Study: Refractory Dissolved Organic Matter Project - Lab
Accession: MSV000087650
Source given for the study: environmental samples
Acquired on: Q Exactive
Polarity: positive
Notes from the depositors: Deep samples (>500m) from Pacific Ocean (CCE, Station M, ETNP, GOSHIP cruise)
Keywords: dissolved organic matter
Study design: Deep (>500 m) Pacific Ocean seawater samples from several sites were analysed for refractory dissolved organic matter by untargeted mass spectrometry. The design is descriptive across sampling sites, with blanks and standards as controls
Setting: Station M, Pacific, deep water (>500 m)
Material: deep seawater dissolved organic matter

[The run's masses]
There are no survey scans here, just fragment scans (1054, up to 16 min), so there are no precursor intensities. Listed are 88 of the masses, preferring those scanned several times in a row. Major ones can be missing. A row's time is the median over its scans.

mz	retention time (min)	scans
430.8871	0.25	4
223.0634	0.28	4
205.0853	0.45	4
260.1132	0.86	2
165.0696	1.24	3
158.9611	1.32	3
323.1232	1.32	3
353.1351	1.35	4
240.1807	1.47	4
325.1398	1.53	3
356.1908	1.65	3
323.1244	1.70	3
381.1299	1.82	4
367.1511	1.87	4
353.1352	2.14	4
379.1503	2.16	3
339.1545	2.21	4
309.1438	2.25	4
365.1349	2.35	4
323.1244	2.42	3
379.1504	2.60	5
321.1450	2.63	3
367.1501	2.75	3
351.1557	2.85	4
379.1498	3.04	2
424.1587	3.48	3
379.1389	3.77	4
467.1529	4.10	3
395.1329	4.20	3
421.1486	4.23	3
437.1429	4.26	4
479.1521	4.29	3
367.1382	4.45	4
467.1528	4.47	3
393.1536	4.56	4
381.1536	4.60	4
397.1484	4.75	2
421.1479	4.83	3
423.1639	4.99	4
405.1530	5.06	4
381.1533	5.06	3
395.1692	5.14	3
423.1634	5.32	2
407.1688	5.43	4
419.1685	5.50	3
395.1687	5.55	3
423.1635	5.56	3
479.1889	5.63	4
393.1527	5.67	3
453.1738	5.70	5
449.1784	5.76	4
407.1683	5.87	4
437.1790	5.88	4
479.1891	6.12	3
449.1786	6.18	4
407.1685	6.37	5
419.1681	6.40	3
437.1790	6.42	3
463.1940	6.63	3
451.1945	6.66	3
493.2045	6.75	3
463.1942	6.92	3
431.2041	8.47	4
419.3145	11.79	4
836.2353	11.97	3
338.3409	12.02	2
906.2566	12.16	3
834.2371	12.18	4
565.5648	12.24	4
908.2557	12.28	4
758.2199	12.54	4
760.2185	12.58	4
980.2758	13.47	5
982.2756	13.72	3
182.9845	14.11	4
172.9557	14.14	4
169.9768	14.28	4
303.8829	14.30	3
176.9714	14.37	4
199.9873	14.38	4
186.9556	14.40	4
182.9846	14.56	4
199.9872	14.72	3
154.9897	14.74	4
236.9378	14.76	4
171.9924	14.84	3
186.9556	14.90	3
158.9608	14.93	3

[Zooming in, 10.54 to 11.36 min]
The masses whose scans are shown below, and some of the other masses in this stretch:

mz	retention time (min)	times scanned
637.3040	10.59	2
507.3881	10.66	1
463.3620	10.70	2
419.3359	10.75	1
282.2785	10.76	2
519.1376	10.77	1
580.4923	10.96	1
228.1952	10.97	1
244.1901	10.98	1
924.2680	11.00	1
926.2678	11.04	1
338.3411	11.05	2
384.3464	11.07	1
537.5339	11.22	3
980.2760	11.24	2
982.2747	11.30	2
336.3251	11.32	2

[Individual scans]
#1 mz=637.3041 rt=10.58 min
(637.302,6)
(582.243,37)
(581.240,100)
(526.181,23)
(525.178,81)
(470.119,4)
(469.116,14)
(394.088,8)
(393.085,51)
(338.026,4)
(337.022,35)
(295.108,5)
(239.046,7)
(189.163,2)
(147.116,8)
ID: Ion formula probably C33H51O8P2+.
Annotated peaks: 637.302 = C33H51O8P2+ (precursor); 581.240 = C29H43O8P2+; 525.178 = C25H35O8P2+; 469.116 = C21H27O8P2+; 393.085 = C15H23O8P2+; 337.022 = C11H15O8P2+; 295.108 = C15H20O4P+; 239.046 = C11H12O4P+; 147.116 = C11H15+
Chance of each structure for C33H50O8P2 [M+H]+: CC(C)(C)c1ccc(OP2(=O)OCC3(CO2)COP(=O)(Oc2ccc(C(C)(C)C)cc2C(C)(C)C)OC3)c(C(C)(C)C)c1, p=47%; something else, p=53%

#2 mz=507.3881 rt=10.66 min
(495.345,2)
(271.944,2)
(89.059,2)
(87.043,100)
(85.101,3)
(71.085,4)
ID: Tentatively CCCCCCCCCCCCCOCCOCCOCCOCCOCCOCCOC(C)=O or a related isomer (C27H54O8, [M+H]+). Class: Carboxylic acids and derivatives.
Annotated peaks: 87.043 = C4H7O2+

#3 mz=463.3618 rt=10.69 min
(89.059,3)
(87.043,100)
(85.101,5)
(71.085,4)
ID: Ion formula probably C25H51O7+.
Annotated peaks: 87.043 = C4H7O2+; 85.101 = C6H13+

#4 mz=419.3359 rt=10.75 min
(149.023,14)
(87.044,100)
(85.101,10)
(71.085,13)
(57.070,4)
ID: Ion C23H47O6+, likely [M+H]+ of C23H46O6; structure open.
Annotated peaks: 87.044 = C4H7O2+; 85.101 = C6H13+; 71.085 = C5H11+
Chance of each structure for C23H46O6 [M+H]+: 2-[2-[2-(2-tridecoxyethoxy)ethoxy]ethoxy]ethyl acetate, CCCCCCCCCCCCCOCCOCCOCCOCCOC(C)=O, p=26%; CCCCOCCOCCOCCOCCCC(=O)OCCC(C)CC(C)(C)C, p=3%; something else, p=71%

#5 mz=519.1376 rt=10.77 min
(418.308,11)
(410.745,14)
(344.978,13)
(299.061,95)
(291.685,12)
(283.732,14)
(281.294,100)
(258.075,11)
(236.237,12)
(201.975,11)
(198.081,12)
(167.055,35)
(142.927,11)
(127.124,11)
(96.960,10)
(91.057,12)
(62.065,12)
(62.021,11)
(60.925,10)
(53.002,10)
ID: Reads as siloxane background ion. A better scan would help confirm this.

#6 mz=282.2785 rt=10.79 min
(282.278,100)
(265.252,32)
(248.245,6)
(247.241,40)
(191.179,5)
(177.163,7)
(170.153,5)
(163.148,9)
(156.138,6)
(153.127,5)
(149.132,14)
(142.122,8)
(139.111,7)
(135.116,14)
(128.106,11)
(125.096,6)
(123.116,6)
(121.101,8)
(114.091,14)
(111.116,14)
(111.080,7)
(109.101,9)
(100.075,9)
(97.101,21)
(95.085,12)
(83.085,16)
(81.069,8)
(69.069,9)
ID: A weak lead: FA 18:1 amide, C18H35NO, [M+H]+.
Annotated peaks: 282.278 = C18H36NO+ (precursor); 265.252 = C18H33O+; 247.241 = C18H31+; 170.153 = C10H20NO+; 156.138 = C9H18NO+; 153.127 = C10H17O+; 149.132 = C11H17+; 142.122 = C8H16NO+; 139.111 = C9H15O+; 135.116 = C10H15+; 128.106 = C7H14NO+; 125.096 = C8H13O+; 123.116 = C9H15+; 121.101 = C9H13+; 114.091 = C6H12NO+; 111.116 = C8H15+; 111.080 = C7H11O+; 109.101 = C8H13+; 100.075 = C5H10NO+; 97.101 = C7H13+; 95.085 = C7H11+; 83.085 = C6H11+; 81.069 = C6H9+; 69.069 = C5H9+

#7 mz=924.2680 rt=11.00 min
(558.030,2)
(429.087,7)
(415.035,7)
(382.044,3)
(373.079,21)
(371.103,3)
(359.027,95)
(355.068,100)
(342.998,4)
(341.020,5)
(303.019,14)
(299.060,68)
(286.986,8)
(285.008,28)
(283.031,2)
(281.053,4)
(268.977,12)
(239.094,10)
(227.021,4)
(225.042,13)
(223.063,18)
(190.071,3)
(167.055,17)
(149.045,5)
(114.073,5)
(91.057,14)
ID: Reads as siloxane background ion.

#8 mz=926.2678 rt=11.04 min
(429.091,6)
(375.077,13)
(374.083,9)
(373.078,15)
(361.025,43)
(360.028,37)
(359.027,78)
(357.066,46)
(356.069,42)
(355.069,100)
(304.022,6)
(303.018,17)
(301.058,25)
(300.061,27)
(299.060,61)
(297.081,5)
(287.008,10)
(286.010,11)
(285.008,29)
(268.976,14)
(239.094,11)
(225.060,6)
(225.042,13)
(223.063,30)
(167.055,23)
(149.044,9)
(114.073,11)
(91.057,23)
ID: Reads as siloxane background ion.

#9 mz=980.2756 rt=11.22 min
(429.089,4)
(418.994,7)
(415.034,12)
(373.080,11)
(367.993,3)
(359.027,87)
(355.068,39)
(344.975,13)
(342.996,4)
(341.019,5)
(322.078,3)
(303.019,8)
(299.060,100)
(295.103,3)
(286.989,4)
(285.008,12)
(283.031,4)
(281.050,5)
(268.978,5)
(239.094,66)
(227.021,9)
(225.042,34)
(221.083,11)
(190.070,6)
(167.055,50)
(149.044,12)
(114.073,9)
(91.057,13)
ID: Reads as siloxane background ion.

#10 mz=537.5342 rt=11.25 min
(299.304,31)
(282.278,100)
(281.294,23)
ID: Likely N-[2-(hexadecanoylamino)ethyl]hexadecanamide, CCCCCCCCCCCCCCCC(=O)NCCNC(=O)CCCCCCCCCCCCCCC or a close isomer (C34H68N2O2, [M+H]+).
Annotated peaks: 299.304 = C18H39N2O+; 282.278 = C18H36NO+; 281.294 = C18H37N2+

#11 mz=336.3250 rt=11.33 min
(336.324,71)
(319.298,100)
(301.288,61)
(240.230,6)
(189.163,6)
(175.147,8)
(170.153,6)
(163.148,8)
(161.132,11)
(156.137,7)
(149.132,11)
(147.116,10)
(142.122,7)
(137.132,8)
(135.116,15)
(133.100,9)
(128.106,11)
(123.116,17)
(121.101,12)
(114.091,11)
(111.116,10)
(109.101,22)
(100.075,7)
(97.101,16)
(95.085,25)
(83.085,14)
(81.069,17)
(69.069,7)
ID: A weak lead: FA 22:2 amide, C22H41NO, [M+H]+.
Annotated peaks: 336.324 = C22H42NO+ (precursor); 319.298 = C22H39O+; 301.288 = C22H37+; 240.230 = C15H30NO+; 175.147 = C13H19+; 170.153 = C10H20NO+; 163.148 = C12H19+; 161.132 = C12H17+; 156.137 = C9H18NO+; 149.132 = C11H17+; 147.116 = C11H15+; 142.122 = C8H16NO+; 137.132 = C10H17+; 135.116 = C10H15+; 133.100 = C10H13+; 128.106 = C7H14NO+; 123.116 = C9H15+; 121.101 = C9H13+; 114.091 = C6H12NO+; 111.116 = C8H15+; 109.101 = C8H13+; 100.075 = C5H10NO+; 97.101 = C7H13+; 95.085 = C7H11+; 83.085 = C6H11+; 81.069 = C6H9+; 69.069 = C5H9+

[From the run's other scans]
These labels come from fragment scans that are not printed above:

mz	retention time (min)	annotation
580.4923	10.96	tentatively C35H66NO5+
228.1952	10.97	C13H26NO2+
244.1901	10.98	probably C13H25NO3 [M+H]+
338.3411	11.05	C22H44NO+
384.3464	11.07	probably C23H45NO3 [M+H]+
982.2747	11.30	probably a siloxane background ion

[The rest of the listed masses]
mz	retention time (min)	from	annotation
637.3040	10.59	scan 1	tentatively C33H51O8P2+
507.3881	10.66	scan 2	tentatively CCCCCCCCCCCCCOCCOCCOCCOCCOCCOCCOC(C)=O or an isomer, C27H54O8 [M+H]+, usually a lab contaminant
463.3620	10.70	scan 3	tentatively C25H51O7+
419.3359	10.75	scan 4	probably C23H46O6 [M+H]+
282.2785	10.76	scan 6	tentatively FA 18:1 amide, C18H35NO [M+H]+, usually a lab contaminant
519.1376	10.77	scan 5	probably a siloxane background ion
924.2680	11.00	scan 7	probably a siloxane background ion
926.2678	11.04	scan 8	probably a siloxane background ion
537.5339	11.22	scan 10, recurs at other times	likely N-[2-(hexadecanoylamino)ethyl]hexadecanamide or an isomer, C34H68N2O2 [M+H]+, usually a lab contaminant (perhaps background, or a peak's tail)
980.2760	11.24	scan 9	probably a siloxane background ion
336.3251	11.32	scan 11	tentatively FA 22:2 amide, C22H41NO [M+H]+, usually a lab contaminant